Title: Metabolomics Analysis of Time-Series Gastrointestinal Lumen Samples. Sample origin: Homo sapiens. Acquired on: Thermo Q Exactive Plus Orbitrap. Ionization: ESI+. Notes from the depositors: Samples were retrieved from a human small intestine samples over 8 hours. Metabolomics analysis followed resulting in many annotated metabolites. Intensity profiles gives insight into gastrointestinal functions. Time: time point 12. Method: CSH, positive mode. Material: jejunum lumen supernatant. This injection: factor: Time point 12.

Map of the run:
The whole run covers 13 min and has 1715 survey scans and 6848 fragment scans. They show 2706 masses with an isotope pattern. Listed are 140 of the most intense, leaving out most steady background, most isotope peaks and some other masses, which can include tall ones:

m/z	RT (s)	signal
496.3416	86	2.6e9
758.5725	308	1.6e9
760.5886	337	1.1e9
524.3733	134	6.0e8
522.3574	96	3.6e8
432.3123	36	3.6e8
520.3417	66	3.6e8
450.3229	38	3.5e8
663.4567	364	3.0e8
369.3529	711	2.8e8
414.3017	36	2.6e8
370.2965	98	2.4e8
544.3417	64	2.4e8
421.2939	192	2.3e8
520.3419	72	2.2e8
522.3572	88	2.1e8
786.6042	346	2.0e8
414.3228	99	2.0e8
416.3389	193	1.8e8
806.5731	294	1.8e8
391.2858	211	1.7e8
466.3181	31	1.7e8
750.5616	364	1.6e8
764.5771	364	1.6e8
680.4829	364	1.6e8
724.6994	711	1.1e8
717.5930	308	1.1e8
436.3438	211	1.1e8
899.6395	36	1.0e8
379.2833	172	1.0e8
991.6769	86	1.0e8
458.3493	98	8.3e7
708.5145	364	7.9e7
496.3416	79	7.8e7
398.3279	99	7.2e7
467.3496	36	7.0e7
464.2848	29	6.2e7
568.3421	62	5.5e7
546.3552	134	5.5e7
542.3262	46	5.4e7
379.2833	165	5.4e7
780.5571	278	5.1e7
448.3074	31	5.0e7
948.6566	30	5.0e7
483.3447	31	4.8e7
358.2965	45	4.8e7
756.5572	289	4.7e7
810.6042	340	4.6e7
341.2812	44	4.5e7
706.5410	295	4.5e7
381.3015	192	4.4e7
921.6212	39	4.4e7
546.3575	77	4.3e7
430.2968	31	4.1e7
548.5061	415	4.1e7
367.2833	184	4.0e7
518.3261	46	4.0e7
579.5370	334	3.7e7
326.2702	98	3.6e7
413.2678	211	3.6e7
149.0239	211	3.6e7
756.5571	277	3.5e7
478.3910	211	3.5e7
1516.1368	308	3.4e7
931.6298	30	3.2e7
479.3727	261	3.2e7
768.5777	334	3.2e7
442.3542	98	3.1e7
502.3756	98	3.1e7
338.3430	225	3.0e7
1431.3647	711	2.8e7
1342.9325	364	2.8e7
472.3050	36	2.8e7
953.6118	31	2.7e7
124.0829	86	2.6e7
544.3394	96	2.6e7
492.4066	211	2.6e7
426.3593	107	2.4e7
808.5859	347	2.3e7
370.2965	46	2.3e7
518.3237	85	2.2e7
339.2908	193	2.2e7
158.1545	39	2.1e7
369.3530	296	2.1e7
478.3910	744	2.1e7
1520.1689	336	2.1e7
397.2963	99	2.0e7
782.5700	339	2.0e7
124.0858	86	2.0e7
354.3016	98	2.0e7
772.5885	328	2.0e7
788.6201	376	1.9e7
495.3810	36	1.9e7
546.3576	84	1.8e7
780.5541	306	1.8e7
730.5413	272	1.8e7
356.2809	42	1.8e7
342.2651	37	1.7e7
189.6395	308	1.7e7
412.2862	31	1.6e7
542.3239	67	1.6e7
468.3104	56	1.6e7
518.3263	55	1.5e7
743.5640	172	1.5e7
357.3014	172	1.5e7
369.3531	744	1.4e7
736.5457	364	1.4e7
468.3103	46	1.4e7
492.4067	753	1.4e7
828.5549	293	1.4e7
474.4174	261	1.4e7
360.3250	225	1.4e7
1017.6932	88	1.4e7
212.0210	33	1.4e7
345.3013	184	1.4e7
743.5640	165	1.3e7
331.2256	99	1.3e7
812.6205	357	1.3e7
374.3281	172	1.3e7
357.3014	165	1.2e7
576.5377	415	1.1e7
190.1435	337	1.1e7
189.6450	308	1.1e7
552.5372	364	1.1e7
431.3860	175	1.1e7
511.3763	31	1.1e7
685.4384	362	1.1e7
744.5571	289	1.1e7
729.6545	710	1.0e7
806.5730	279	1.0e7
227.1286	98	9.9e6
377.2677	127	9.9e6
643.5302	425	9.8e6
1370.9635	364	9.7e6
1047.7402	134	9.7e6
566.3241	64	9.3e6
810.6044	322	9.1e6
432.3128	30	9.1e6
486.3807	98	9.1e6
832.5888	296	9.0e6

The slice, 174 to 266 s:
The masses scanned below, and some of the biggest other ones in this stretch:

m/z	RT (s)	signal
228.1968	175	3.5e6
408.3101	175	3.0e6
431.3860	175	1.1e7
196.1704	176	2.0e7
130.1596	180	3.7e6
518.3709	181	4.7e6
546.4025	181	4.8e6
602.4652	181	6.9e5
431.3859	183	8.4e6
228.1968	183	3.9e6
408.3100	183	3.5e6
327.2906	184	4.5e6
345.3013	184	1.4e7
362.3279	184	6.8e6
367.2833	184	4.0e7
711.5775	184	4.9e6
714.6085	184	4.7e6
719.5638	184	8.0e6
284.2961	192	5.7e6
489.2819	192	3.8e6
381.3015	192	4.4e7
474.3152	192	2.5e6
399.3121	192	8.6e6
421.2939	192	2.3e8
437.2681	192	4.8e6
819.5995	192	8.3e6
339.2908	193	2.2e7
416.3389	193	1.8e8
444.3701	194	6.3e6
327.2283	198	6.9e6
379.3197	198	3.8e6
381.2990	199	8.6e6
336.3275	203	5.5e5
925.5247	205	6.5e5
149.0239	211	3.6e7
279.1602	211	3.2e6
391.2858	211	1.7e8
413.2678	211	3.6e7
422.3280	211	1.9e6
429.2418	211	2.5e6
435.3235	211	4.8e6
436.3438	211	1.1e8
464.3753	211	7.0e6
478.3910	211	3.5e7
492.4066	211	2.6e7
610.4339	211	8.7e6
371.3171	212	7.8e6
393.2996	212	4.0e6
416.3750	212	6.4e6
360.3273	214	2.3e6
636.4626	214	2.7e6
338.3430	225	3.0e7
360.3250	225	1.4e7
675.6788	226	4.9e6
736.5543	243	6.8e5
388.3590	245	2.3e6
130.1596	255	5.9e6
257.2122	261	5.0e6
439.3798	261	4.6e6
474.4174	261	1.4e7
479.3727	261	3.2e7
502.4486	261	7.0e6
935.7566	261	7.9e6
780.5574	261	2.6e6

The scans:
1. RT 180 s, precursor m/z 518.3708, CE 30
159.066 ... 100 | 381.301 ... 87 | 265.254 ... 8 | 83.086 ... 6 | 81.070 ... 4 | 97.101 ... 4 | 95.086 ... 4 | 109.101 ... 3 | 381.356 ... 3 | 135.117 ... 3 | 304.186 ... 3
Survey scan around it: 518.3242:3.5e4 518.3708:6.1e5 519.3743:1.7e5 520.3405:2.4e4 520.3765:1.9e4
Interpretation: Composition C27H52NO8+; not identified further.
Peaks:
  381.301 C23H41O4+
  265.254 C18H33O+
  159.066 C7H11O4+
  83.086 C6H11+
  81.070 C6H9+

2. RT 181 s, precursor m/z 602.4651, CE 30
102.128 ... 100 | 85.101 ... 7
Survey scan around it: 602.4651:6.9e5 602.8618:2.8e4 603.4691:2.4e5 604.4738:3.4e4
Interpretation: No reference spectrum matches. Tentative formulas, best first: C33H64NO8+ 0.68. Under C33H64NO8+: assigned product ions: 102.128 C6H16N+, 85.101 C6H13+.

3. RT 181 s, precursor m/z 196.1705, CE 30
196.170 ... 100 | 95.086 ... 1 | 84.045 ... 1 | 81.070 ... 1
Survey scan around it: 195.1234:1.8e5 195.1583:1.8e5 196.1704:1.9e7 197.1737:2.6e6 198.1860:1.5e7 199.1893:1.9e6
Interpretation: Composition C12H22NO+; not identified further.
Peaks:
  196.170 C12H22NO+ (precursor)
  95.086 C7H11+
  84.045 C4H6NO+
  81.070 C6H9+

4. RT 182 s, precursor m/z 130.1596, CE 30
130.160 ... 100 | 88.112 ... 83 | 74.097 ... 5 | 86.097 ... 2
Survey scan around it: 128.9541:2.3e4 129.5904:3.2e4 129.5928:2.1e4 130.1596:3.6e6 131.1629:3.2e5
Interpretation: Composition C8H20N+; not identified further. Likely class: Organonitrogen compounds.
Peaks:
  130.160 C8H20N+ (precursor)
  88.112 C5H14N+ (C3H6 lost)
  74.097 C4H12N+ (C4H8 lost)

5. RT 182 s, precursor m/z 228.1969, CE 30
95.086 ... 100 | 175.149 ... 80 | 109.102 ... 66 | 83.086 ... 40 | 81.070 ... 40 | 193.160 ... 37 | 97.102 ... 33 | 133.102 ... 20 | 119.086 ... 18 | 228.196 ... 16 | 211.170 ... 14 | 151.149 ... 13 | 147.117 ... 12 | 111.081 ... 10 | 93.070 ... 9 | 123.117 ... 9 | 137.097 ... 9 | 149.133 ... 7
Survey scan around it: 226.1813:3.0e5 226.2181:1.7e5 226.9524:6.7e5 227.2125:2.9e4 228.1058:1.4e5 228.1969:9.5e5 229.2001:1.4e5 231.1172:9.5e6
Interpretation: Composition C13H26NO2+; not identified further. Likely class: Fatty Acyls.
Peaks:
  228.196 C13H26NO2+ (precursor)
  211.170 C13H23O2+ (NH3 lost)
  193.160 C13H21O+ (H2O + NH3 lost)
  175.149 C13H19+ (2 H2O + NH3 lost)
  151.149 C11H19+ (C2H7NO2 lost)
  149.133 C11H17+
  147.117 C11H15+
  133.102 C10H13+
  123.117 C9H15+
  119.086 C9H11+
  111.081 C7H11O+
  109.102 C8H13+
  97.102 C7H13+
  95.086 C7H11+
  93.070 C7H9+
  83.086 C6H11+
  81.070 C6H9+

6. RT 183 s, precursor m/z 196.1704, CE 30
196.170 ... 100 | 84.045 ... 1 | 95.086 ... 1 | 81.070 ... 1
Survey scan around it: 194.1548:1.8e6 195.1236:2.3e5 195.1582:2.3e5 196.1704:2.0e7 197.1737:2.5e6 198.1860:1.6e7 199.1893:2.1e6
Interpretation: Composition C12H22NO+; not identified further.
Peaks:
  196.170 C12H22NO+ (precursor)
  95.086 C7H11+
  84.045 C4H6NO+
  81.070 C6H9+

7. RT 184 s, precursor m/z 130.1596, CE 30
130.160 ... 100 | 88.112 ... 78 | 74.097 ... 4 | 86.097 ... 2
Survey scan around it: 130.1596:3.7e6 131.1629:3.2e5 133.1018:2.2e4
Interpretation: Composition C8H20N+; not identified further. Likely class: Organonitrogen compounds.
Peaks:
  130.160 C8H20N+ (precursor)
  88.112 C5H14N+ (C3H6 lost)
  74.097 C4H12N+ (C4H8 lost)

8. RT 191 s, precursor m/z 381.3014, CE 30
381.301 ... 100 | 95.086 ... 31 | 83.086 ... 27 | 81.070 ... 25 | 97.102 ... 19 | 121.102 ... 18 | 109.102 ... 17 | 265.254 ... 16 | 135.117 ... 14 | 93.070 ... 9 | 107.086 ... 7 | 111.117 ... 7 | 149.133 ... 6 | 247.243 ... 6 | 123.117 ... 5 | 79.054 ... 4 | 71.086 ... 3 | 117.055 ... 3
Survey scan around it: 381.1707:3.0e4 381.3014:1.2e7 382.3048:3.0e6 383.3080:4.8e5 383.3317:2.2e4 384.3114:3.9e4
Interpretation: Composition C23H41O4+; not identified further. Likely class: Glycerolipids.
Peaks:
  381.301 C23H41O4+ (precursor)
  265.254 C18H33O+
  247.243 C18H31+
  149.133 C11H17+
  135.117 C10H15+
  123.117 C9H15+
  121.102 C9H13+
  117.055 C5H9O3+
  111.117 C8H15+
  109.102 C8H13+
  107.086 C8H11+
  97.102 C7H13+
  95.086 C7H11+
  93.070 C7H9+
  83.086 C6H11+
  81.070 C6H9+
  79.054 C6H7+
  71.086 C5H11+

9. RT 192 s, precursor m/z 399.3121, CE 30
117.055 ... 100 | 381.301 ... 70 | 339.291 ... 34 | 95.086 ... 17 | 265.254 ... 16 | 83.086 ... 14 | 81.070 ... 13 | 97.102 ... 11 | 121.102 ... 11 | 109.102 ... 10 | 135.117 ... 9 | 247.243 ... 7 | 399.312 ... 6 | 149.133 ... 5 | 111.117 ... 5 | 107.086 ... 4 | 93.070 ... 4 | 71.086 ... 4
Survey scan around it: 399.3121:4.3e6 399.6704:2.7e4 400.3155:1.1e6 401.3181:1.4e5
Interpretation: Ion formula probably C23H43O5+.
Peaks:
  399.312 C23H43O5+ (precursor)
  381.301 C23H41O4+ (H2O lost)
  339.291 C21H39O3+ (C2H4O2 lost)
  265.254 C18H33O+
  247.243 C18H31+
  149.133 C11H17+
  135.117 C10H15+
  121.102 C9H13+
  117.055 C5H9O3+
  111.117 C8H15+
  109.102 C8H13+
  107.086 C8H11+
  97.102 C7H13+
  95.086 C7H11+
  93.070 C7H9+
  83.086 C6H11+
  81.070 C6H9+

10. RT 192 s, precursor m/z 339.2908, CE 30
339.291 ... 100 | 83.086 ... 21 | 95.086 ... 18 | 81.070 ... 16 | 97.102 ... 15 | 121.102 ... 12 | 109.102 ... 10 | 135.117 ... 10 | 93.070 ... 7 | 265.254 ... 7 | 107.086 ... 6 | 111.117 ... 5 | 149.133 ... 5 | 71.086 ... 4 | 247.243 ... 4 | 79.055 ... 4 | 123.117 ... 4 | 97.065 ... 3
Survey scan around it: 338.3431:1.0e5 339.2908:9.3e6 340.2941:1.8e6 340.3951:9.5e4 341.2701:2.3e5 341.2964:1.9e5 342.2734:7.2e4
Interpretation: Composition C21H39O3+; not identified further. Possibly formed in the source.
Peaks:
  339.291 C21H39O3+ (precursor)
  265.254 C18H33O+ (C3H6O2 lost)
  247.243 C18H31+ (C3H8O3 lost)
  149.133 C11H17+
  135.117 C10H15+
  123.117 C9H15+
  121.102 C9H13+
  111.117 C8H15+
  109.102 C8H13+
  107.086 C8H11+
  97.102 C7H13+
  97.065 C6H9O+
  95.086 C7H11+
  93.070 C7H9+
  83.086 C6H11+
  81.070 C6H9+
  79.055 C6H7+
  71.086 C5H11+

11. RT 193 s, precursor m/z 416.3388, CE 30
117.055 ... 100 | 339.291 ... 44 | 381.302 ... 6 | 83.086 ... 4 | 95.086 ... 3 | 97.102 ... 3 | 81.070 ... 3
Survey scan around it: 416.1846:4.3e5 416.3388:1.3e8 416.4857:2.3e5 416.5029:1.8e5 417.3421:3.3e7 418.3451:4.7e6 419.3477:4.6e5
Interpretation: Elutes with scan 9, and together they fit one molecule, C23H42O5, as [M+H]+ there and [M+NH4]+ here. That would make the ion C23H46NO5+.
Peaks:
  381.302 C23H41O4+ (H2O + NH3 lost)
  339.291 C21H39O3+ (C2H7NO2 lost)
  117.055 C5H9O3+
  83.086 C6H11+

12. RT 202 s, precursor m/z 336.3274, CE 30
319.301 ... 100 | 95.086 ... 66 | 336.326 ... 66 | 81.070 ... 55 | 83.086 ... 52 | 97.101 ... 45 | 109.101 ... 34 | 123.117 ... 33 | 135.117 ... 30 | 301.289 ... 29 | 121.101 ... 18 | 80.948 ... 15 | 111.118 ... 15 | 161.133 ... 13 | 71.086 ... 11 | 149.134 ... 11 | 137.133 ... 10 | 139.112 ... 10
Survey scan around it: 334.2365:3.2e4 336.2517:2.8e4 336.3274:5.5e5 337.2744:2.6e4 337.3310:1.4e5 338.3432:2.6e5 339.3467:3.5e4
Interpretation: Composition C22H42NO+; not identified further.
Peaks:
  336.326 C22H42NO+ (precursor)
  319.301 C22H39O+ (NH3 lost)
  161.133 C12H17+
  149.134 C11H17+
  139.112 C9H15O+
  137.133 C10H17+
  135.117 C10H15+
  123.117 C9H15+
  121.101 C9H13+
  111.118 C8H15+
  109.101 C8H13+
  97.101 C7H13+
  95.086 C7H11+
  83.086 C6H11+
  81.070 C6H9+
  71.086 C5H11+

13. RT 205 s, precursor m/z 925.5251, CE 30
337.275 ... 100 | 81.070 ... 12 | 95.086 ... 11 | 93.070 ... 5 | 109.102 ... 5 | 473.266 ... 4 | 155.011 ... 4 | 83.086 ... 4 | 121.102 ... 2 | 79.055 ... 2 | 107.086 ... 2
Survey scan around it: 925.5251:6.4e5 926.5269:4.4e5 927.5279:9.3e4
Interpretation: Likely DLCL 36:4, CCCCCC=CC=CCCCCCCCCC(=O)OCC(O)COP(=O)(O)OCC(O)COP(=O)(O)OCC(O)COC(=O)CCCCCCCCC=CC=CCCCCC or a close isomer (C45H82O15P2, [M+H]+). Likely class: Glycerophospholipids.
Ranked candidates for C45H82O15P2 [M+H]+:
  DLCL 36:4, CCCCCC=CC=CCCCCCCCCC(=O)OCC(O)COP(=O)(O)OCC(O)COP(=O)(O)OCC(O)COC(=O)CCCCCCCCC=CC=CCCCCC, p=0.39
  something else, p=0.61
Peaks:
  337.275 C21H37O3+
  109.102 C8H13+
  95.086 C7H11+
  93.070 C7H9+
  81.070 C6H9+

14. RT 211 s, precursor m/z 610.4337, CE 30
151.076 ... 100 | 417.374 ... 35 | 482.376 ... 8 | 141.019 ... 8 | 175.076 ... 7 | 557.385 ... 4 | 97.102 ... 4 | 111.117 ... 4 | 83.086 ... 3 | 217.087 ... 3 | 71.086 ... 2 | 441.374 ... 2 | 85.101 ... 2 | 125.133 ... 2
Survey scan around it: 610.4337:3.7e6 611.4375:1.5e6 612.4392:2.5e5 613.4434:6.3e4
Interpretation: Ion C34H60NO8+, likely [M+NH4]+ of C34H56O8; structure open. Likely class: Prenol lipids.
Ranked candidates for C34H56O8 [M+NH4]+:
  Cc1c(OC2OC(C(=O)O)C(O)C(O)C2O)cc2c(c1C)OC(C)(CCCC(C)CCCC(C)CCCC(C)C)CC2 (in silico), p=0.18
  Cc1cc(OC2OC(C(=O)O)C(O)C(O)C2O)c(C)c2c1OC(C)(CCCC(C)CCCC(C)CCCC(C)C)CC2 (in silico), p=0.03
  something else, p=0.79
Peaks:
  557.385 C34H53O6+ (2 H2O + NH3 lost)
  417.374 C28H49O2+
  175.076 C11H11O2+
  151.076 C9H11O2+
  141.019 C6H5O4+
  111.117 C8H15+
  97.102 C7H13+

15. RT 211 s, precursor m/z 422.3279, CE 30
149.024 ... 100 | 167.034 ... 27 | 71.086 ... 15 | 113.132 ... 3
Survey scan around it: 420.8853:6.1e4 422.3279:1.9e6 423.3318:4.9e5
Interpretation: Ion C25H44NO4+, likely [M+NH4]+ of C25H40O4; structure open.
Peaks:
  167.034 C8H7O4+
  149.024 C8H5O3+
  71.086 C5H11+

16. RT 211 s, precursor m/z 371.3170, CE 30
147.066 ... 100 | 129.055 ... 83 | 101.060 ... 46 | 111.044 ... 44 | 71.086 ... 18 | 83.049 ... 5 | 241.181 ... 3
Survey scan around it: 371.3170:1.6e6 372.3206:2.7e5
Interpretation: [M+H]+, C22H42O4, CCCCC(CC)COC(=O)CCCCC(=O)OCC(CC)CCCC, Di(2-ethylhexyl) adipate [level 2]. Compound class: Lipids and lipid-like molecules / Fatty Acyls.
Peaks:
  241.181 C14H25O3+
  147.066 C6H11O4+
  129.055 C6H9O3+
  111.044 C6H7O2+
  101.060 C5H9O2+
  71.086 C5H11+

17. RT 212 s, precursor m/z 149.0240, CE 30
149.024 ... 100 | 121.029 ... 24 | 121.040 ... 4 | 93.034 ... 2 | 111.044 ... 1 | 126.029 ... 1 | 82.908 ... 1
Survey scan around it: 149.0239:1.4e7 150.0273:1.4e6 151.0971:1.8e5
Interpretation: Composition C8H5O3+; not identified further. Possibly formed in the source.
Peaks:
  149.024 C8H5O3+ (precursor)
  121.029 C7H5O2+ (CO lost)
  93.034 C6H5O+ (C2O2 lost)

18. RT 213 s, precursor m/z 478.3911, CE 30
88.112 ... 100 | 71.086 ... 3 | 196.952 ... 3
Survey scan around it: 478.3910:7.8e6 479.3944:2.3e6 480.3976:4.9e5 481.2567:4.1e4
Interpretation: Composition C29H52NO4+; not identified further. Likely class: Steroids and steroid derivatives.
Peaks:
  88.112 C5H14N+

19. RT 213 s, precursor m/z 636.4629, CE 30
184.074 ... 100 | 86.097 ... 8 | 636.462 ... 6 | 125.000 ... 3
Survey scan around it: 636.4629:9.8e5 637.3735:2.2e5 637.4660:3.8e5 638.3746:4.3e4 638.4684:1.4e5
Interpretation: [M+H]+ of PC 25:0, C33H66NO8P.
Peaks:
  636.462 C33H67NO8P+ (precursor)
  184.074 C5H15NO4P+
  86.097 C5H12N+

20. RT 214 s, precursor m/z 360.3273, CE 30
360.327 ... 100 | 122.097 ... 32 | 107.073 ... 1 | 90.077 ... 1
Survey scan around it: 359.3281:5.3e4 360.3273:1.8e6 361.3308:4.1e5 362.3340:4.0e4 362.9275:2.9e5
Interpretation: Ion C24H42NO+, likely [M+H]+ of C24H41NO; structure open. Likely class: Benzene and substituted derivatives.
Ranked candidates for C24H41NO [M+H]+:
  N-(2,6-dimethylphenyl)hexadecanamide, CCCCCCCCCCCCCCCC(=O)Nc1c(C)cccc1C, p=0.10
  N-(4-ethylphenyl)hexadecanamide, CCCCCCCCCCCCCCCC(=O)Nc1ccc(CC)cc1, p=0.09
  something else, p=0.81
Peaks:
  360.327 C24H42NO+ (precursor)
  122.097 C8H12N+

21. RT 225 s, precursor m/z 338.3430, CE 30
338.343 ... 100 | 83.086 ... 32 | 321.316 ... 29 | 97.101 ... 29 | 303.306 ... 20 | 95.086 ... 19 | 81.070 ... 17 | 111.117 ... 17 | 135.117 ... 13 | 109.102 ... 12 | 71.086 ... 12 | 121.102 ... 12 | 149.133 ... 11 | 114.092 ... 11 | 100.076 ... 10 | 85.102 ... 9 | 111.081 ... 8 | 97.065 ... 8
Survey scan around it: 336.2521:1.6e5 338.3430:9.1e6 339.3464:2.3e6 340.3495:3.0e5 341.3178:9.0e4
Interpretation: Composition C22H44NO+; not identified further. Likely class: Fatty Acyls. Possibly formed in the source.
Peaks:
  338.343 C22H44NO+ (precursor)
  321.316 C22H41O+ (NH3 lost)
  303.306 C22H39+ (H2O + NH3 lost)
  149.133 C11H17+
  135.117 C10H15+
  121.102 C9H13+
  114.092 C6H12NO+
  111.117 C8H15+
  111.081 C7H11O+
  109.102 C8H13+
  100.076 C5H10NO+
  97.101 C7H13+
  97.065 C6H9O+
  95.086 C7H11+
  85.102 C6H13+
  83.086 C6H11+
  81.070 C6H9+
  71.086 C5H11+

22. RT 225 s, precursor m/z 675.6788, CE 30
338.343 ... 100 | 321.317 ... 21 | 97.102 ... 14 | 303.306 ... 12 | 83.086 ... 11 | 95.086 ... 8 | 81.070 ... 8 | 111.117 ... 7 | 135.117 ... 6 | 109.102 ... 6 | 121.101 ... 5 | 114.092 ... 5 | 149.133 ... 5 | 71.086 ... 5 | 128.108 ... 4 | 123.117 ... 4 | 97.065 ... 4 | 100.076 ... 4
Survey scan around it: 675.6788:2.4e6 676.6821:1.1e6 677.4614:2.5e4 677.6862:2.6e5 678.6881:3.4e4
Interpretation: Appears at about the same time as scan 21, and together they fit one molecule, C22H43NO, as [M+H]+ there and [2M+H]+ here. The ion is then C44H87N2O2+.
Peaks:
  338.343 C22H44NO+
  321.317 C22H41O+
  303.306 C22H39+
  149.133 C11H17+
  135.117 C10H15+
  128.108 C7H14NO+
  121.101 C9H13+
  114.092 C6H12NO+
  111.117 C8H15+
  109.102 C8H13+
  97.102 C7H13+
  95.086 C7H11+
  83.086 C6H11+
  81.070 C6H9+
  71.086 C5H11+

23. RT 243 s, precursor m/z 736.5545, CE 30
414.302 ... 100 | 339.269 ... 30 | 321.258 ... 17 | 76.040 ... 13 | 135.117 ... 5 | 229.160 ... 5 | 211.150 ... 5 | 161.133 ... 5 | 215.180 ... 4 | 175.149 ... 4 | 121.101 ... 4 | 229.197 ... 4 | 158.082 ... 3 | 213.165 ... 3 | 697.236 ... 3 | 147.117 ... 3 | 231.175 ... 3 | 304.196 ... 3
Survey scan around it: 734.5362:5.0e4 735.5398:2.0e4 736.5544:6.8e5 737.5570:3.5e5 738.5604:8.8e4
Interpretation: Tentatively CCC=CCC=CCC=CCC=CCCCCCCC(=O)OC1CCC2(C)C(CCC3C2CC(O)C2(C)C(C(C)CCC(=O)NCC(=O)O)CCC32)C1 or a related isomer (C46H73NO6, [M+H]+). Likely class: Steroids and steroid derivatives.
Peaks:
  414.302 C26H40NO3+
  339.269 C24H35O+
  321.258 C24H33+
  229.160 C16H21O+
  215.180 C16H23+
  211.150 C16H19+
  175.149 C13H19+
  161.133 C12H17+
  135.117 C10H15+
  76.040 C2H6NO2+

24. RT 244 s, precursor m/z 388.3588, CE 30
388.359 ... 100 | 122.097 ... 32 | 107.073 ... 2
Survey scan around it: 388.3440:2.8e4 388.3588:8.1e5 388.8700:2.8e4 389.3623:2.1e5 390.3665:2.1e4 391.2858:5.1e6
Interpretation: Ion C26H46NO+, likely [M+H]+ of C26H45NO; structure open.
Peaks:
  388.359 C26H46NO+ (precursor)
  122.097 C8H12N+

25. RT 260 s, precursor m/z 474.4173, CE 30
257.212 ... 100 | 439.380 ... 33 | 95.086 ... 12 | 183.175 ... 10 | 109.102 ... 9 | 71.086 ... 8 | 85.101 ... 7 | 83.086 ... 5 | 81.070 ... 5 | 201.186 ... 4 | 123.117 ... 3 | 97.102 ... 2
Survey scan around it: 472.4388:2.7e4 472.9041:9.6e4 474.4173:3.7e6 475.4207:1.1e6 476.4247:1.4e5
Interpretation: Lipid: DG 12:0_12:0 (C27H52O5, [M+NH4]+). The spectrum gives chain length, not branching or attachment site.
Peaks:
  439.380 C27H51O4+ (H2O + NH3 lost)
  257.212 C15H29O3+
  201.186 C12H25O2+
  183.175 C12H23O+
  109.102 C8H13+
  95.086 C7H11+
  85.101 C6H13+
  83.086 C6H11+
  81.070 C6H9+
  71.086 C5H11+

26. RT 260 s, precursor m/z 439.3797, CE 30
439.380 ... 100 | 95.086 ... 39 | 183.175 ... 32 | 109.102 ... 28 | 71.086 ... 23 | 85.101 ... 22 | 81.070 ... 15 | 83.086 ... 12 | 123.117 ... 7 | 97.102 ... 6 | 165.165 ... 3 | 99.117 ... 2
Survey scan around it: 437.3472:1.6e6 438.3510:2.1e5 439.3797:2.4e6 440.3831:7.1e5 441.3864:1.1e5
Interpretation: Comes out with scan 25, and together they fit one molecule, C27H52O5, as [M+NH4]+ there and [M+H-H2O]+ here. That would make the ion C27H51O4+.
Peaks:
  439.380 C27H51O4+ (precursor)
  183.175 C12H23O+
  165.165 C12H21+
  123.117 C9H15+
  109.102 C8H13+
  99.117 C7H15+
  97.102 C7H13+
  95.086 C7H11+
  85.101 C6H13+
  83.086 C6H11+
  81.070 C6H9+
  71.086 C5H11+

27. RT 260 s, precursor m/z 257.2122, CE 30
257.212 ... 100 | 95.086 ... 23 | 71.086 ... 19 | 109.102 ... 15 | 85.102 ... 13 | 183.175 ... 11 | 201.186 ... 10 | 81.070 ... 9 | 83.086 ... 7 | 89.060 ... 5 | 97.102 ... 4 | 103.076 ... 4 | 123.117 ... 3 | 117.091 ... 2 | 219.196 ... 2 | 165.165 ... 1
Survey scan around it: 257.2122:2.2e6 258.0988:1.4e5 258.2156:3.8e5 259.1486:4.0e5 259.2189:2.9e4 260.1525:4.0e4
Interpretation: Appears at about the same time as scan 25, which has this ion among its fragments, so it may be a piece broken off in the ion source. Going by this scan only: Composition C15H29O3+; not identified further. Likely class: Glycerolipids.
Peaks:
  257.212 C15H29O3+ (precursor)
  219.196 C12H27O3+ (C3H2 lost)
  201.186 C12H25O2+ (C3H4O lost)
  183.175 C12H23O+ (C3H6O2 lost)
  123.117 C9H15+
  117.091 C6H13O2+
  109.102 C8H13+
  103.076 C5H11O2+
  97.102 C7H13+
  95.086 C7H11+
  85.102 C6H13+
  83.086 C6H11+
  81.070 C6H9+
  71.086 C5H11+

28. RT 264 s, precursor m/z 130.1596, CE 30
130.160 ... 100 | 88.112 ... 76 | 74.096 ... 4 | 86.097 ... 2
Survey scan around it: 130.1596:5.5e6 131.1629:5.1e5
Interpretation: Composition C8H20N+; not identified further. Likely class: Organonitrogen compounds.
Peaks:
  130.160 C8H20N+ (precursor)
  88.112 C5H14N+ (C3H6 lost)
  74.096 C4H12N+ (C4H8 lost)

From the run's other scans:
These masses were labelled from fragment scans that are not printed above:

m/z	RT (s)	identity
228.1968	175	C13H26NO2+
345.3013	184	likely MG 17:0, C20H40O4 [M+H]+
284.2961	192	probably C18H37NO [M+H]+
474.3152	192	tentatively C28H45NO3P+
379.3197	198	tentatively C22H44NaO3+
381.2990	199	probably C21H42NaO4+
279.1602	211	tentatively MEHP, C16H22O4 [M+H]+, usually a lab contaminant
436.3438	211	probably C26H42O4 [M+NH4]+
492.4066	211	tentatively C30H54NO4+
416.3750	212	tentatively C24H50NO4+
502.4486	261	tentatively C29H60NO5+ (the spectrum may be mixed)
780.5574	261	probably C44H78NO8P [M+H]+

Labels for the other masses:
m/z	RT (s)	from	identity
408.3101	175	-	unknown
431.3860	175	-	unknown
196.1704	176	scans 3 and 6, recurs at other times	C12H22NO+ (perhaps background, or a peak's tail)
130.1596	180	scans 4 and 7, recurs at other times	C8H20N+ (perhaps background, or a peak's tail)
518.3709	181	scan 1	C27H52NO8+
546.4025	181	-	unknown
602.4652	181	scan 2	unknown
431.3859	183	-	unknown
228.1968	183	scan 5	C13H26NO2+
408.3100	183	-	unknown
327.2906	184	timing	probably [M+H-H2O]+ of the molecule that gives 345.3013 (likely MG 17:0)
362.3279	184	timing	probably [M+NH4]+ of the molecule that gives 345.3013 (likely MG 17:0)
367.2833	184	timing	probably [M+Na]+ of the molecule that gives 345.3013 (likely MG 17:0)
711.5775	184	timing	probably [2M+Na]+ of the molecule that gives 345.3013 (likely MG 17:0)
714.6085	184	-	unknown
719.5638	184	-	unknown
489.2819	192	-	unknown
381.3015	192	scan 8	C23H41O4+
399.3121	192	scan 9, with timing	probably [M+H]+ of the molecule that gives 416.3389 (C23H42O5)
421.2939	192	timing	probably [M+Na]+ of the molecule that gives 416.3389 (C23H42O5)
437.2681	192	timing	probably [M+K]+ of the molecule that gives 416.3389 (C23H42O5)
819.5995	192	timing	probably [2M+Na]+ of the molecule that gives 416.3389 (C23H42O5)
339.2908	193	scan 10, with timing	C21H39O3+, probably an in-source fragment of the molecule that gives 416.3389 (C23H42O5)
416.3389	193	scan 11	C23H46NO5+, which with 399.3121, 421.2939, 437.2681, 819.5995 and 339.2908 fits [M+NH4]+ of C23H42O5
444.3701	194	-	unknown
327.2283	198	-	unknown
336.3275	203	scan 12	C22H42NO+
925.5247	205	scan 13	likely DLCL 36:4 or an isomer, C45H82O15P2 [M+H]+
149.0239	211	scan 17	C8H5O3+
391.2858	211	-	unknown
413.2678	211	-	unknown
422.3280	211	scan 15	probably C25H40O4 [M+NH4]+
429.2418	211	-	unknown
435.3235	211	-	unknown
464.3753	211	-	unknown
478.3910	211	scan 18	C29H52NO4+
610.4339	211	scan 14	probably C34H56O8 [M+NH4]+
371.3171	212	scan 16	putatively Di(2-ethylhexyl) adipate, C22H42O4 [M+H]+, usually a lab contaminant
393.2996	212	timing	probably [M+Na]+ of the molecule that gives 371.3171 (putatively Di(2-ethylhexyl) adipate), usually a lab contaminant
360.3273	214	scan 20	probably C24H41NO [M+H]+
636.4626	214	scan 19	PC 25:0, C33H66NO8P [M+H]+
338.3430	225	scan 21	C22H44NO+, which with 360.3250 and 675.6788 fits [M+H]+ of C22H43NO
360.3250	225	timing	probably [M+Na]+ of the molecule that gives 338.3430 (C22H43NO)
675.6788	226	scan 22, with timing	probably [2M+H]+ of the molecule that gives 338.3430 (C22H43NO)
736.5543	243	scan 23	tentatively CCC=CCC=CCC=CCC=CCCCCCCC(=O)OC1CCC2(C)C(CCC3C2CC(O)C2(C)C(C(C)CCC(=O)NCC(=O)O)CCC32)C1 or an isomer, C46H73NO6 [M+H]+
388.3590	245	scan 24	probably C26H45NO [M+H]+
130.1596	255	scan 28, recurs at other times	C8H20N+ (perhaps background, or a peak's tail)
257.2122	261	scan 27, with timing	C15H29O3+, probably an in-source fragment of the molecule that gives 474.4174 (DG 12:0_12:0)
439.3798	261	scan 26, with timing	probably [M+H-H2O]+ of the molecule that gives 474.4174 (DG 12:0_12:0)
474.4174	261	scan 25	DG 12:0_12:0, C27H52O5 [M+NH4]+
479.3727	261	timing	probably [M+Na]+ of the molecule that gives 474.4174 (DG 12:0_12:0)
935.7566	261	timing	probably [2M+Na]+ of the molecule that gives 474.4174 (DG 12:0_12:0)

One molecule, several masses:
- At 184 s, 5 masses probably come from one molecule, likely MG 17:0 (C20H40O4): 345.3013 [M+H]+, 367.2833 [M+Na]+, 362.3279 [M+NH4]+, 327.2906 [M+H-H2O]+ and 711.5775 [2M+Na]+.
- At 193 s, 6 masses probably come from one molecule, C23H42O5: 416.3389 [M+NH4]+, 399.3121 [M+H]+, 421.2939 [M+Na]+, 437.2681 [M+K]+, 819.5995 [2M+Na]+ and 339.2908 fragment.
- At 212 s, 2 masses probably come from one molecule, putatively Di(2-ethylhexyl) adipate (C22H42O4), usually a lab contaminant: 371.3171 [M+H]+ and 393.2996 [M+Na]+.
- At 225 s, 3 masses probably come from one molecule, C22H43NO: 338.3430 [M+H]+, 360.3250 [M+Na]+ and 675.6788 [2M+H]+.
- At 261 s, 5 masses probably come from one molecule, DG 12:0_12:0 (C27H52O5): 474.4174 [M+NH4]+, 479.3727 [M+Na]+, 439.3798 [M+H-H2O]+, 935.7566 [2M+Na]+ and 257.2122 fragment.